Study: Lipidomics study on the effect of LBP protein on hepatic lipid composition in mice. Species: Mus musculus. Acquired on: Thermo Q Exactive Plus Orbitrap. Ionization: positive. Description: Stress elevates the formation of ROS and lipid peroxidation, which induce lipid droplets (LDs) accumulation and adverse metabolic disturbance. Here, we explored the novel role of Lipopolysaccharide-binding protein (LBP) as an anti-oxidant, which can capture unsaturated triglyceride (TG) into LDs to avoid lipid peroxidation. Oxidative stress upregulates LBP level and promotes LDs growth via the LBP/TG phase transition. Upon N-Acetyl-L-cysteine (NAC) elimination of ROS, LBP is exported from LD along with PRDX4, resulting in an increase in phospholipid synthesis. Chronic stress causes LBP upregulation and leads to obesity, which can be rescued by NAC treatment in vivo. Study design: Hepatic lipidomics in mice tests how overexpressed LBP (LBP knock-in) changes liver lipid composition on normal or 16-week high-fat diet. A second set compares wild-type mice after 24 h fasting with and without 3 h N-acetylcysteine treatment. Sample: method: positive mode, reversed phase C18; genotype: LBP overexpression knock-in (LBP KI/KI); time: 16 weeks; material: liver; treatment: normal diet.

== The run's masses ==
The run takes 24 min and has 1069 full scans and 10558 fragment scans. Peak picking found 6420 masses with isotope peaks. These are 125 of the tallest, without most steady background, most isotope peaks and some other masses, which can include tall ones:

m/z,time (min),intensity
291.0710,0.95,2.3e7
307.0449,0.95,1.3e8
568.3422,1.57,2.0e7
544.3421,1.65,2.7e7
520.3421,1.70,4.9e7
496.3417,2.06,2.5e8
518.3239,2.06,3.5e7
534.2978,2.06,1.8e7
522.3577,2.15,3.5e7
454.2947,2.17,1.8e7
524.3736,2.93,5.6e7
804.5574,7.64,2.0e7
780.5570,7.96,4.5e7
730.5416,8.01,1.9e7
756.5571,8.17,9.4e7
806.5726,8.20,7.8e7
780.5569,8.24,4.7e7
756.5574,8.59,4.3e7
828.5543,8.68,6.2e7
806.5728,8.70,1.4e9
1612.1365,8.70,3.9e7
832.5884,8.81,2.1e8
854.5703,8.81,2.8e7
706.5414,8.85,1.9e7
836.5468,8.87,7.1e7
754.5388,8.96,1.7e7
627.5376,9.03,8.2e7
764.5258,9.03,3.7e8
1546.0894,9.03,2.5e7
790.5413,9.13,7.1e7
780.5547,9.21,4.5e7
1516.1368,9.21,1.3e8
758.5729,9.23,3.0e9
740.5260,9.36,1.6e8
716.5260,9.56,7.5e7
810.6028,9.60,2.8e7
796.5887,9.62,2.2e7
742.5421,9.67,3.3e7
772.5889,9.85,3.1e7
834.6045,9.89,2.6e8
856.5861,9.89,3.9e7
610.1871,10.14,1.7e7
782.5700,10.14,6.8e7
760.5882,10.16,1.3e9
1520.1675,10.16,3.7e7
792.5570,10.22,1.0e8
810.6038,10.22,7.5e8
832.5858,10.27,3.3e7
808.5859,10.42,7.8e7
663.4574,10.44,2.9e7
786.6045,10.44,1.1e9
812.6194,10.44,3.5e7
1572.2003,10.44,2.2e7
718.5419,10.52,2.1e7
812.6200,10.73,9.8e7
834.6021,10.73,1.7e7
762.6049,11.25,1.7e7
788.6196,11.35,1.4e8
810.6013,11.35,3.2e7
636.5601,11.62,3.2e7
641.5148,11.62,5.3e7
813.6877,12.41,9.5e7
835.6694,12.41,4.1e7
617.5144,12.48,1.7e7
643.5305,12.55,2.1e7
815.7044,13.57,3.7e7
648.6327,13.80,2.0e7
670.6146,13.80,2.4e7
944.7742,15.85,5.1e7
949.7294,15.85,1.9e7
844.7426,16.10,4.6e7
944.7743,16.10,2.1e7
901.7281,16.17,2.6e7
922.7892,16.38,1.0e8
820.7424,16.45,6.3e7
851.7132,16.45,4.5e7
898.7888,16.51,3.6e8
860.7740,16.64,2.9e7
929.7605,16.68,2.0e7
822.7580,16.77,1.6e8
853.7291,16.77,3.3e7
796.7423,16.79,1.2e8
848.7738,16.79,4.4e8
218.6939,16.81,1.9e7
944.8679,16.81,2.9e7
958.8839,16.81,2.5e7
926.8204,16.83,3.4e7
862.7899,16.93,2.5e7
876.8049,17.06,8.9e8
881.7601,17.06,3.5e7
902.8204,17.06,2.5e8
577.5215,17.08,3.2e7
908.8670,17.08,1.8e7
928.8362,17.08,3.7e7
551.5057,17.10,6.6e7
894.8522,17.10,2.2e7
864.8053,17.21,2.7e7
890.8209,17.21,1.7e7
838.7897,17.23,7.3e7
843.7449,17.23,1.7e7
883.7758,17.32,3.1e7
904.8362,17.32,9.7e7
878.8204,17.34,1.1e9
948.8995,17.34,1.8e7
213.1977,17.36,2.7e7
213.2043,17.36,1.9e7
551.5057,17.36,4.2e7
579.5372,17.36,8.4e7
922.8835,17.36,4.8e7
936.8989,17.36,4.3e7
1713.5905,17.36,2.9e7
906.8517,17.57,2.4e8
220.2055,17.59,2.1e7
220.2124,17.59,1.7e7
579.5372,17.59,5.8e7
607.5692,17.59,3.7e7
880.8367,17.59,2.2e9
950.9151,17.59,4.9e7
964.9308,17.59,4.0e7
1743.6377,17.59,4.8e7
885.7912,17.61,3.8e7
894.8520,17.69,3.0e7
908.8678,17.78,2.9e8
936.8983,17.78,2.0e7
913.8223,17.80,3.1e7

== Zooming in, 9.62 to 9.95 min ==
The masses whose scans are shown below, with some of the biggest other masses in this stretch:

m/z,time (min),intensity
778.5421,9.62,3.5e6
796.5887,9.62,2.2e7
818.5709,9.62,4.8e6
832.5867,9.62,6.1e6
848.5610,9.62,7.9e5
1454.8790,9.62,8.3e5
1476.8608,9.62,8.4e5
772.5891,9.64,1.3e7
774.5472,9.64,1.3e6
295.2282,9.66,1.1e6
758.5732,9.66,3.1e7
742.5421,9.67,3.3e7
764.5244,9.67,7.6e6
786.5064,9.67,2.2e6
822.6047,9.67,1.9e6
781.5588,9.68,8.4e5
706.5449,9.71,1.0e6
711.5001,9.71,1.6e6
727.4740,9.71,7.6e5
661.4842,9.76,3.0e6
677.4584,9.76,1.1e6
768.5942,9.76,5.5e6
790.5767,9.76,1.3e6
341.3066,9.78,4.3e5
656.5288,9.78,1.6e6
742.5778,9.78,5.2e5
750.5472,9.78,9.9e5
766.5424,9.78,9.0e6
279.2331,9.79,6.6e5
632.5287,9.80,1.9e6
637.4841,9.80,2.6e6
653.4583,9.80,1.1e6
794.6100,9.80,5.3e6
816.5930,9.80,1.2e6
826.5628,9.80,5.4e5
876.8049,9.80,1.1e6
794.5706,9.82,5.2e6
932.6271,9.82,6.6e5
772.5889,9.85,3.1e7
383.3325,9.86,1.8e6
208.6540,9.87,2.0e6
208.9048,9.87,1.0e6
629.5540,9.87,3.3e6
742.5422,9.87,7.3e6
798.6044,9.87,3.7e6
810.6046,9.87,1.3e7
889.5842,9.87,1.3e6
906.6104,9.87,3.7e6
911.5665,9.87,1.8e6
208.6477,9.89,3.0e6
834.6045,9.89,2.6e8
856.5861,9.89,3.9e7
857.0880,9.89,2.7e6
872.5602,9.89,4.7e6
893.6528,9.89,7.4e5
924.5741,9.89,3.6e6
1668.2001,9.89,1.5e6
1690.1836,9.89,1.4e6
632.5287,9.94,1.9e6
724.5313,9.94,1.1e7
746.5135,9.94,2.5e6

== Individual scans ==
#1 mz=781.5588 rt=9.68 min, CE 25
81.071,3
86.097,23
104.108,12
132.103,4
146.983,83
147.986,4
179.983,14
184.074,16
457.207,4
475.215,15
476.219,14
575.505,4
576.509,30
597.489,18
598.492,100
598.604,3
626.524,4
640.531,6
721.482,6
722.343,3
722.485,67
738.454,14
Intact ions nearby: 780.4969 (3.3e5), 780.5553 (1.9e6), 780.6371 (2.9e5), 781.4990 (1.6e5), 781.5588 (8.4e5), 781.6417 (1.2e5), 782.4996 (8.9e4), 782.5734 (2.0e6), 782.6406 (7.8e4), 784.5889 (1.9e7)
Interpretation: Likely the lipid PC 36:5 (C44H78NO8P, [M+H]+). What was isolated is the M+1 isotope of that ion.

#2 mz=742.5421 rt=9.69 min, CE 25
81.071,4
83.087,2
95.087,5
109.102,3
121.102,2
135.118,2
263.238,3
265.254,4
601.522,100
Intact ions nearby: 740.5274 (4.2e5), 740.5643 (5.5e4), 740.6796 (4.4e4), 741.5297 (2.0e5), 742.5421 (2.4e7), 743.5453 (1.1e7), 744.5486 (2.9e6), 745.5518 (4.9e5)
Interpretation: PE 36:3, C41H76NO8P, [M+H]+; phosphatidylethanolamine by its class-specific fragments.
Peak assignments:
- 81.071 C6H9+
- 95.087 C7H11+
- 601.522 C39H69O4+ (C2H8NO4P lost)

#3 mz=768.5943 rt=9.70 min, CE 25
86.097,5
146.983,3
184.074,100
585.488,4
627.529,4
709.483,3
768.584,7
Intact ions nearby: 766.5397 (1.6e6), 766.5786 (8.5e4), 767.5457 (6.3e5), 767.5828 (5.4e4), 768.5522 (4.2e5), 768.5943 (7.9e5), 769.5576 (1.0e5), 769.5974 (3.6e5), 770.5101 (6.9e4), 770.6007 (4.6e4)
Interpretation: [M+H]+ of PC O-36:4, C44H82NO7P.
Peak assignments:
- 86.097 C5H12N+
- 184.074 C5H15NO4P+

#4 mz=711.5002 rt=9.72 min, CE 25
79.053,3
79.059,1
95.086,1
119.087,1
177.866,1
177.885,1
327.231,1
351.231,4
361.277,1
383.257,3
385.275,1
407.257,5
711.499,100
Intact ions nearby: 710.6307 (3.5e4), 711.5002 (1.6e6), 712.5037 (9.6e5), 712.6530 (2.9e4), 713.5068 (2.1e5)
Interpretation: Tentative composition C45H68NaO5+.

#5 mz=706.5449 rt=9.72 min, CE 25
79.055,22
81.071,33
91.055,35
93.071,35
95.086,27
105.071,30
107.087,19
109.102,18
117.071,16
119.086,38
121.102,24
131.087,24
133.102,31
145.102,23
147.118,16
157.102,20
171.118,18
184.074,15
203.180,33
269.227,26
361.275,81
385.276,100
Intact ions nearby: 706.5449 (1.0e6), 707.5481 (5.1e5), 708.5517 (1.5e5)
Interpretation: Comes out with scan 4, and together they fit one molecule, C45H68O5, as [M+Na]+ there and [M+NH4]+ here. That would make the ion C45H72NO5+.
Peak assignments:
- 79.055 C6H7+
- 81.071 C6H9+
- 91.055 C7H7+
- 93.071 C7H9+
- 95.086 C7H11+
- 105.071 C8H9+
- 107.087 C8H11+
- 109.102 C8H13+
- 117.071 C9H9+
- 119.086 C9H11+
- 121.102 C9H13+
- 131.087 C10H11+
- 133.102 C10H13+
- 145.102 C11H13+
- 147.118 C11H15+
- 157.102 C12H13+
- 171.118 C13H15+
- 203.180 C15H23+
- 385.276 C25H37O3+

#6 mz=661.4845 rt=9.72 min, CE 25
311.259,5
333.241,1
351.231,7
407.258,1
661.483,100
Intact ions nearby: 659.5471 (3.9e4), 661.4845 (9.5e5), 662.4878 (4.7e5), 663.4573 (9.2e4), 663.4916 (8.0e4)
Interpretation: Tentative composition C41H66NaO5+. This ion alone may not settle the call.

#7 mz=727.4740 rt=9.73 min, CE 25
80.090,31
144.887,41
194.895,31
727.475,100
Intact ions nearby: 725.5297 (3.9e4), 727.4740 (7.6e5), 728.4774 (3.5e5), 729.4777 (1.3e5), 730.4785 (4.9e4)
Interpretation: Elutes with scan 4, and together they fit one molecule, C45H68O5, as [M+Na]+ there and [M+K]+ here. That would make the ion C45H68KO5+.

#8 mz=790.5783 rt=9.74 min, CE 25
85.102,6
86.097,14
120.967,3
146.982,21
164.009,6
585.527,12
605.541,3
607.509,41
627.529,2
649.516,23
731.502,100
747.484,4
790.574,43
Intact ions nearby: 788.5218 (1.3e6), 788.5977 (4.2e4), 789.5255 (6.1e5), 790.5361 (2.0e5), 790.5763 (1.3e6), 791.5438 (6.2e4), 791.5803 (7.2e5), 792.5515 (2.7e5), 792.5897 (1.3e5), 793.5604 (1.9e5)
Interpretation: Comes out with scan 3, and together they fit one molecule, C44H82NO7P, as [M+H]+ there and [M+Na]+ here. So this ion is probably C44H82NNaO7P+.
Peak assignments:
- 85.102 C6H13+
- 86.097 C5H12N+
- 146.982 C2H5NaO4P+
- 164.009 C2H8NNaO4P+
- 585.527 C37H70NaO3+
- 731.502 C41H73NaO7P+ (C3H9N lost)
- 790.574 C44H82NNaO7P+ precursor

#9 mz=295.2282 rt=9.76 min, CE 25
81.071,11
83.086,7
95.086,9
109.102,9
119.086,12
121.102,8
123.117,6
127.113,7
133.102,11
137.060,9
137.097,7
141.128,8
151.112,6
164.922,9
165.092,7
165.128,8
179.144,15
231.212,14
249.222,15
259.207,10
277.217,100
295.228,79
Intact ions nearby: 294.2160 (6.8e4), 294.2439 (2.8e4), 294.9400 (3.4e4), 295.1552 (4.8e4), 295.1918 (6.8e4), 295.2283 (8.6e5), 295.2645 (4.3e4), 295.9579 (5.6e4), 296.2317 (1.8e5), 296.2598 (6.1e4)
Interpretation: Ion formula C18H31O3+; adduct and structure open.

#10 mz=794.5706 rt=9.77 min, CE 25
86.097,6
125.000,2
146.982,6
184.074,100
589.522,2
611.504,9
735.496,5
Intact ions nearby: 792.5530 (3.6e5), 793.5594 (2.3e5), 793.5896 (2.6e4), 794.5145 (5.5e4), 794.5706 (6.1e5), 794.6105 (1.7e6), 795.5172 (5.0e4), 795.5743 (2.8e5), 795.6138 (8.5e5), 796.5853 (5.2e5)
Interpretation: Ion formula C43H82NNaO8P+; adduct and structure open. Class: Glycerophospholipids. This ion alone may not settle the call.
Peak assignments:
- 86.097 C5H12N+
- 146.982 C2H5NaO4P+

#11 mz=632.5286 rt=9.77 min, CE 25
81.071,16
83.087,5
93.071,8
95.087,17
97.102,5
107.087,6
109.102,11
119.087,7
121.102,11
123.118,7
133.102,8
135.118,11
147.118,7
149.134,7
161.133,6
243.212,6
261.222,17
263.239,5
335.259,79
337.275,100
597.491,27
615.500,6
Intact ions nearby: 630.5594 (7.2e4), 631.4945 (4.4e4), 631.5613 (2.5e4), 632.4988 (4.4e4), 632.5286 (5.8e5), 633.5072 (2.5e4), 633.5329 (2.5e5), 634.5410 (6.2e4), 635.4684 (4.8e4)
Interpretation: [M+NH4]+ of DG 18:2_18:3, C39H66O5 (rule-based lipid annotation).
Peak assignments:
- 81.071 C6H9+
- 83.087 C6H11+
- 93.071 C7H9+
- 95.087 C7H11+
- 97.102 C7H13+
- 107.087 C8H11+
- 109.102 C8H13+
- 119.087 C9H11+
- 121.102 C9H13+
- 123.118 C9H15+
- 133.102 C10H13+
- 135.118 C10H15+
- 147.118 C11H15+
- 149.134 C11H17+
- 161.133 C12H17+
- 243.212 C18H27+
- 263.239 C18H31O+
- 597.491 C39H65O4+ (H2O + NH3 lost)

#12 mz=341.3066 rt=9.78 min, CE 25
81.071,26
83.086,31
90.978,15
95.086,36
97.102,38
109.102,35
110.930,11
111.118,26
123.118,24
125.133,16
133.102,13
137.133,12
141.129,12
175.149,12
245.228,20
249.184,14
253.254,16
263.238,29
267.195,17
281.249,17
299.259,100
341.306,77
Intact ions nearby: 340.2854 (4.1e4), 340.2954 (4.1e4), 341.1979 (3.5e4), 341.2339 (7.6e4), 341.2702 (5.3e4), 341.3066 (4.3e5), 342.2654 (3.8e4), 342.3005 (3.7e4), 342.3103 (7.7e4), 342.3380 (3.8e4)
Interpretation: Low-mass fragments fit 141.129 C9H17O+, 133.102 C10H13+, 125.133 C9H17+, 123.118 C9H15+, 111.118 C8H15+, 109.102 C8H13+, 97.102 C7H13+, 95.086 C7H11+, 83.086 C6H11+, 81.071 C6H9+.

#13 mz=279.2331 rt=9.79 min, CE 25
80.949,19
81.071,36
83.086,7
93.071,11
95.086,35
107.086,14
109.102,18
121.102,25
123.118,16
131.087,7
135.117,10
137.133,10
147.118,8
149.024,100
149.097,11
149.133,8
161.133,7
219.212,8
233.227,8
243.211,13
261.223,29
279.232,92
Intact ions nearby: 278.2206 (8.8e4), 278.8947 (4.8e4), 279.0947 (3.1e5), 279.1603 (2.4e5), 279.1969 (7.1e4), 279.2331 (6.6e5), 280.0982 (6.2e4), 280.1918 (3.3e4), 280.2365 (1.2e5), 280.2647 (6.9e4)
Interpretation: Ion formula C18H31O2+; adduct and structure open. Class: Fatty Acyls. The spectrum may be mixed.
Peak assignments:
- 81.071 C6H9+ (C12H22O2 lost)
- 83.086 C6H11+ (C12H20O2 lost)
- 93.071 C7H9+ (C11H22O2 lost)
- 95.086 C7H11+ (C11H20O2 lost)
- 107.086 C8H11+ (C10H20O2 lost)
- 109.102 C8H13+ (C10H18O2 lost)
- 121.102 C9H13+ (C9H18O2 lost)
- 123.118 C9H15+ (C9H16O2 lost)
- 131.087 C10H11+
- 135.117 C10H15+ (C8H16O2 lost)
- 137.133 C10H17+ (C8H14O2 lost)
- 147.118 C11H15+ (C7H16O2 lost)
- 149.097 C10H13O+ (C8H18O lost)
- 149.133 C11H17+ (C7H14O2 lost)
- 161.133 C12H17+ (C6H14O2 lost)
- 219.212 C16H27+ (C2H4O2 lost)
- 233.227 C17H29+ (CH2O2 lost)
- 261.223 C18H29O+ (H2O lost)
- 279.232 C18H31O2+ precursor

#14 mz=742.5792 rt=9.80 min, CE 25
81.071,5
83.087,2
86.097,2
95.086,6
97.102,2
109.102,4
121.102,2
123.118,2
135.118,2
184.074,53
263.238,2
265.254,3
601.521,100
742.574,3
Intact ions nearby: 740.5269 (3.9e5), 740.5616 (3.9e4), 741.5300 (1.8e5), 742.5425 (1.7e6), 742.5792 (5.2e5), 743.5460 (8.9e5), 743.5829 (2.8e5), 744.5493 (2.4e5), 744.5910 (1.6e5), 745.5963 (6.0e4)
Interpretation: Tentative composition C42H81NO7P+. The spectrum may be mixed.

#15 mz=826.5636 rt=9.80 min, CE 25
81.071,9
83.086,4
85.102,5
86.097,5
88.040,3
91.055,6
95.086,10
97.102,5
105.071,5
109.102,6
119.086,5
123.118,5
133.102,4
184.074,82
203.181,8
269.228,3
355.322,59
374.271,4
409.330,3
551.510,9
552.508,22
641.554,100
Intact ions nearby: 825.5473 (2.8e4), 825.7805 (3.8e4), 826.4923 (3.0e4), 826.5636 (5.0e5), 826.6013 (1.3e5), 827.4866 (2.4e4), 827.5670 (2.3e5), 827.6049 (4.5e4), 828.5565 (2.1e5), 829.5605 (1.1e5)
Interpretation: Ion C45H81NO10P+, likely [M+H]+ of C45H80NO10P; structure open. Class: Glycerophospholipids.
Peak assignments:
- 81.071 C6H9+
- 85.102 C6H13+
- 86.097 C5H12N+
- 91.055 C7H7+
- 95.086 C7H11+
- 97.102 C7H13+
- 105.071 C8H9+
- 109.102 C8H13+
- 119.086 C9H11+
- 123.118 C9H15+
- 133.102 C10H13+
- 184.074 C5H15NO4P+
- 203.181 C15H23+
- 551.510 C35H67O4+
- 641.554 C42H73O4+ (C3H8NO6P lost)

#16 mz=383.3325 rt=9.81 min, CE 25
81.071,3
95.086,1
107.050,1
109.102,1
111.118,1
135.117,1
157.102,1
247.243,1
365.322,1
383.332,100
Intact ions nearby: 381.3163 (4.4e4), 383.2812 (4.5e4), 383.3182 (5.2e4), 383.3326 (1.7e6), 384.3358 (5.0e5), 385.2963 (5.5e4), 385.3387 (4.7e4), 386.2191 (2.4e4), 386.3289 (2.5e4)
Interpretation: Ion formula C27H43O+; adduct and structure open.
Peak assignments:
- 81.071 C6H9+
- 95.086 C7H11+
- 107.050 C7H7O+
- 109.102 C8H13+
- 111.118 C8H15+
- 157.102 C12H13+
- 365.322 C27H41+ (H2O lost)
- 383.332 C27H43O+ precursor

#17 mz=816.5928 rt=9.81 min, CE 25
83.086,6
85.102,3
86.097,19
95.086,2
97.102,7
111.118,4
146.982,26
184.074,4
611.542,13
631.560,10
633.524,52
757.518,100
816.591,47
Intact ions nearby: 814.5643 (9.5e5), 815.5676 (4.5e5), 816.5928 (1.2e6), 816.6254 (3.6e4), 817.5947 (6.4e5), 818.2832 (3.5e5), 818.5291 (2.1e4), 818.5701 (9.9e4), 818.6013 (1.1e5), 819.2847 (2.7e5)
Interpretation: Ion formula C46H84NNaO7P+; adduct and structure open.

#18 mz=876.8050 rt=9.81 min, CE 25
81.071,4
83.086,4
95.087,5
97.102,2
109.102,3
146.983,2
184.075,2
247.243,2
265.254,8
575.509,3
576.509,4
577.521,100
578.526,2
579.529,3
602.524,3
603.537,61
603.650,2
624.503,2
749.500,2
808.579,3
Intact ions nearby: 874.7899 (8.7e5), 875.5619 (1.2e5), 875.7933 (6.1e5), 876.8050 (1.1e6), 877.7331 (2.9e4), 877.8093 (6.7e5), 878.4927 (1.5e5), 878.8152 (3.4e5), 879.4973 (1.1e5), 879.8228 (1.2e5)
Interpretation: [M+NH4]+ of TG 52:2, C55H102O6 (rule-based lipid annotation).
Peak assignments:
- 95.087 C7H11+

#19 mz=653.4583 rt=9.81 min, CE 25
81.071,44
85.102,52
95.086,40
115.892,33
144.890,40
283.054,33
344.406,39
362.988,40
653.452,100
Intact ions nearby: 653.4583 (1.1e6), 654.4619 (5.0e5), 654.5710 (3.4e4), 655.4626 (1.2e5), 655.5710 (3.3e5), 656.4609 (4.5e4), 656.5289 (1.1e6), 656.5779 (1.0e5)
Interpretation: Comes out with scan 11, and the two masses fit one molecule, C39H66O5, as [M+NH4]+ there and [M+K]+ here. The ion is then C39H66KO5+.

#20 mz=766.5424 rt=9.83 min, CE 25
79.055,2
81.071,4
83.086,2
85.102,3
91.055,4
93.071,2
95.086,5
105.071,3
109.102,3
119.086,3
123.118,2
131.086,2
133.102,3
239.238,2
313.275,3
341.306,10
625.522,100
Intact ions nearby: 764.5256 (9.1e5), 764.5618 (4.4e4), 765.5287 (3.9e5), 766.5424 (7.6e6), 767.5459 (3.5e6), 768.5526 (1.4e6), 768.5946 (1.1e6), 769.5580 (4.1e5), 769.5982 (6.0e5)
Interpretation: [M+H]+ of PE 38:5, C43H76NO8P (rule-based lipid annotation).
Peak assignments:
- 81.071 C6H9+
- 91.055 C7H7+
- 95.086 C7H11+

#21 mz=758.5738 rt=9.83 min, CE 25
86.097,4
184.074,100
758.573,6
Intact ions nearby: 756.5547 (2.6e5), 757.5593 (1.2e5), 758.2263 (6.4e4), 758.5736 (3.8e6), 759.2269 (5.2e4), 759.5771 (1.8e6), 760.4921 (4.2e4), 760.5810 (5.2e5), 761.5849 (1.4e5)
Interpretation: [M+H]+ of PC 34:2, C42H80NO8P.
Peak assignments:
- 184.074 C5H15NO4P+
- 758.573 C42H81NO8P+ precursor

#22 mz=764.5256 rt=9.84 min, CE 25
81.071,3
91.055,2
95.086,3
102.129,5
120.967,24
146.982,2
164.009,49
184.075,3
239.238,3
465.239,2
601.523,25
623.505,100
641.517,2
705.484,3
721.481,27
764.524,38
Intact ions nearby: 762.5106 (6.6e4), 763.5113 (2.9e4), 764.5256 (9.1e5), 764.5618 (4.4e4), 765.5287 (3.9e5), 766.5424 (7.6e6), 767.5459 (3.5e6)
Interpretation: Elutes with scan 2, and together they fit one molecule, C41H76NO8P, as [M+H]+ there and [M+Na]+ here. The ion is then C41H76NNaO8P+.
Peak assignments:
- 102.129 C6H16N+
- 164.009 C2H8NNaO4P+
- 623.505 C39H68NaO4+ (C2H8NO4P lost)
- 764.524 C41H76NNaO8P+ precursor

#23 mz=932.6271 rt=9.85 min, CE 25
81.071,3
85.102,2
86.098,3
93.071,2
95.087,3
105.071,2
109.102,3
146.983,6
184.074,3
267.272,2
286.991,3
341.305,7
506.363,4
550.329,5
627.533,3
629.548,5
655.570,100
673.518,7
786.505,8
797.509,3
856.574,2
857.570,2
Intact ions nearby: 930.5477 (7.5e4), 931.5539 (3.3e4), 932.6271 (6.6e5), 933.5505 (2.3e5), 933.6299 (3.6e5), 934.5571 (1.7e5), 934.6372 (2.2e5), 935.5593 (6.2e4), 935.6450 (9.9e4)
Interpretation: Ion C49H91NO13P+, likely [M+NH4]+ of C49H87O13P; structure open. Class: Glycerophospholipids.
Peak assignments:
- 655.570 C43H75O4+

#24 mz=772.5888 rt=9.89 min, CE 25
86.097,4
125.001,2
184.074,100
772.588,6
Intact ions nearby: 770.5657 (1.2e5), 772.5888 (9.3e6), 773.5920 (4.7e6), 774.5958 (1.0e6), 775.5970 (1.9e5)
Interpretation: Ion C43H83NO8P+, likely [M+H]+ of C43H82NO8P; structure open. Class: Glycerophospholipids.
Peak assignments:
- 184.074 C5H15NO4P+
- 772.588 C43H83NO8P+ precursor

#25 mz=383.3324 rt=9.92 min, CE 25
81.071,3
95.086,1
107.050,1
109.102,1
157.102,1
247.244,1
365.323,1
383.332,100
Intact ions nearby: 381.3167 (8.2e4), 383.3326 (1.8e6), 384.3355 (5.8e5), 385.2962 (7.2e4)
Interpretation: Ion formula C27H43O+; adduct and structure open. Class: Steroids and steroid derivatives.
Peak assignments:
- 81.071 C6H9+
- 95.086 C7H11+
- 107.050 C7H7O+
- 109.102 C8H13+
- 157.102 C12H13+
- 247.244 C18H31+ (C9H12O lost)
- 365.323 C27H41+ (H2O lost)
- 383.332 C27H43O+ precursor

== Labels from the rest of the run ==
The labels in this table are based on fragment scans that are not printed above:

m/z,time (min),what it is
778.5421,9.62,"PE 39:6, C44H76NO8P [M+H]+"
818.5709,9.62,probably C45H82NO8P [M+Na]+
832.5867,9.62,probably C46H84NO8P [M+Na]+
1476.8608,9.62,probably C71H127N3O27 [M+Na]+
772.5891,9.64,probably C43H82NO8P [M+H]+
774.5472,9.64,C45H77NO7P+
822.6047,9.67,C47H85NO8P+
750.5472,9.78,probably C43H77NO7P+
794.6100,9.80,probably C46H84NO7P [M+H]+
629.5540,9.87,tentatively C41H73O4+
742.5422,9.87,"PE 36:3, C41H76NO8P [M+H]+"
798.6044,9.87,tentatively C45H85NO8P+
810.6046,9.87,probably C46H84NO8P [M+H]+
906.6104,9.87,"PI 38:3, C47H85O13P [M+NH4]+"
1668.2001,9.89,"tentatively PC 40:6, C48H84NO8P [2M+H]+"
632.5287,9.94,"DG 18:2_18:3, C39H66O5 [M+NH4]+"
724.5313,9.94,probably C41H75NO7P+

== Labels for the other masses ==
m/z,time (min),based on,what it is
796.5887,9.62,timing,probably [M+H]+ of the molecule that gives 818.5709 (C45H82NO8P)
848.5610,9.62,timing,probably [M+K]+ of the molecule that gives 832.5867 (C46H84NO8P)
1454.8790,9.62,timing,probably [M+H]+ of the molecule that gives 1476.8608 (C71H127N3O27)
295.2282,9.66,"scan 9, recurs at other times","probably C18H31O3+ (perhaps background, or a peak's tail)"
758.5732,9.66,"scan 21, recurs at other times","PC 34:2, C42H80NO8P [M+H]+ (perhaps background, or a peak's tail)"
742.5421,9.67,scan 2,"PE 36:3, C41H76NO8P [M+H]+"
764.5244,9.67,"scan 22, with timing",probably [M+Na]+ of the molecule that gives 742.5421 (PE 36:3)
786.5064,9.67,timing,probably [M+2Na-H]+ of the molecule that gives 742.5421 (PE 36:3)
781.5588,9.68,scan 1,perhaps an isotope peak of C44H79NO8P+
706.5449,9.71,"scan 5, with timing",probably [M+NH4]+ of the molecule that gives 711.5001 (tentatively C45H68O5)
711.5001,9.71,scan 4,"tentatively C45H68NaO5+, which with 706.5449 and 727.4740 fits [M+Na]+ of C45H68O5"
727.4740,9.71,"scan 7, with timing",probably [M+K]+ of the molecule that gives 711.5001 (tentatively C45H68O5)
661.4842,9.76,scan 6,"tentatively C41H66NaO5+, which with 656.5288 and 677.4584 fits [M+Na]+ of C41H66O5"
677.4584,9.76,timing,probably [M+K]+ of the molecule that gives 661.4842 (tentatively C41H66O5)
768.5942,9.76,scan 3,"PC O-36:4, C44H82NO7P [M+H]+"
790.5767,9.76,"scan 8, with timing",probably [M+Na]+ of the molecule that gives 768.5942 (PC O-36:4)
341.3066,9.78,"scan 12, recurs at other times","not assigned (perhaps background, or a peak's tail)"
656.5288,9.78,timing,probably [M+NH4]+ of the molecule that gives 661.4842 (tentatively C41H66O5)
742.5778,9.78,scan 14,tentatively C42H81NO7P+ (the spectrum may be mixed)
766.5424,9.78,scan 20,"PE 38:5, C43H76NO8P [M+H]+"
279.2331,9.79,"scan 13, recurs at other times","C18H31O2+ (the spectrum may be mixed) (perhaps background, or a peak's tail)"
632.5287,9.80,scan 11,"DG 18:2_18:3, C39H66O5 [M+NH4]+"
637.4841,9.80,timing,probably [M+Na]+ of the molecule that gives 632.5287 (DG 18:2_18:3)
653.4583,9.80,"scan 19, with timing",probably [M+K]+ of the molecule that gives 632.5287 (DG 18:2_18:3)
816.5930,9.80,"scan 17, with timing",probably [M+Na]+ of the molecule that gives 794.6100 (C46H84NO7P)
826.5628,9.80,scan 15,probably C45H80NO10P [M+H]+
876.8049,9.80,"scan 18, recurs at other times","TG 52:2, C55H102O6 [M+NH4]+ (perhaps background, or a peak's tail)"
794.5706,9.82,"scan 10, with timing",probably [M+Na]+ of the molecule that gives 772.5889 (C43H82NO8P)
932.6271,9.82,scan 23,probably C49H87O13P [M+NH4]+
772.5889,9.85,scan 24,probably C43H82NO8P [M+H]+
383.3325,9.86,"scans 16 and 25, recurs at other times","C27H43O+ (perhaps background, or a peak's tail)"
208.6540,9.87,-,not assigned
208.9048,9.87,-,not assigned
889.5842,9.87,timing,probably [M+H]+ of the molecule that gives 906.6104 (PI 38:3)
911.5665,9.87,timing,probably [M+Na]+ of the molecule that gives 906.6104 (PI 38:3)
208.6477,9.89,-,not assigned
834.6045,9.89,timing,probably [M+H]+ of the molecule that gives 1668.2001 (tentatively PC 40:6)
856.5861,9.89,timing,probably [M+Na]+ of the molecule that gives 1668.2001 (tentatively PC 40:6)
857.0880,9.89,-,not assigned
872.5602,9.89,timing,probably [M+K]+ of the molecule that gives 1668.2001 (tentatively PC 40:6)
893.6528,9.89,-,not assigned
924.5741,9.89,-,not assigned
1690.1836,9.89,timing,probably [2M+Na]+ of the molecule that gives 1668.2001 (tentatively PC 40:6)
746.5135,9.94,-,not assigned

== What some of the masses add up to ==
- At 9.62 min, 2 masses probably come from one molecule, C46H84NO8P: 832.5867 [M+Na]+ and 848.5610 [M+K]+.
- At 9.62 min, 2 masses probably come from one molecule, C45H82NO8P: 818.5709 [M+Na]+ and 796.5887 [M+H]+.
- At 9.62 min, 2 masses probably come from one molecule, C71H127N3O27: 1476.8608 [M+Na]+ and 1454.8790 [M+H]+.
- At 9.67 min, 3 masses probably come from one molecule, PE 36:3 (C41H76NO8P): 742.5421 [M+H]+, 764.5244 [M+Na]+ and 786.5064 [M+2Na-H]+.
- At 9.71 min, 3 masses probably come from one molecule, C45H68O5: 711.5001 [M+Na]+, 706.5449 [M+NH4]+ and 727.4740 [M+K]+.
- At 9.76 min, 2 masses probably come from one molecule, PC O-36:4 (C44H82NO7P): 768.5942 [M+H]+ and 790.5767 [M+Na]+.
- At 9.76 min, 3 masses probably come from one molecule, C41H66O5: 661.4842 [M+Na]+, 656.5288 [M+NH4]+ and 677.4584 [M+K]+.
- At 9.80 min, 3 masses probably come from one molecule, DG 18:2_18:3 (C39H66O5): 632.5287 [M+NH4]+, 637.4841 [M+Na]+ and 653.4583 [M+K]+.
- At 9.80 min, 2 masses probably come from one molecule, C46H84NO7P: 794.6100 [M+H]+ and 816.5930 [M+Na]+.
- At 9.85 min, 2 masses probably come from one molecule, C43H82NO8P: 772.5889 [M+H]+ and 794.5706 [M+Na]+.
- At 9.87 min, 3 masses probably come from one molecule, PI 38:3 (C47H85O13P): 906.6104 [M+NH4]+, 889.5842 [M+H]+ and 911.5665 [M+Na]+.
- At 9.89 min, 5 masses probably come from one molecule, tentatively PC 40:6 (C48H84NO8P): 1668.2001 [2M+H]+, 834.6045 [M+H]+, 856.5861 [M+Na]+, 872.5602 [M+K]+ and 1690.1836 [2M+Na]+.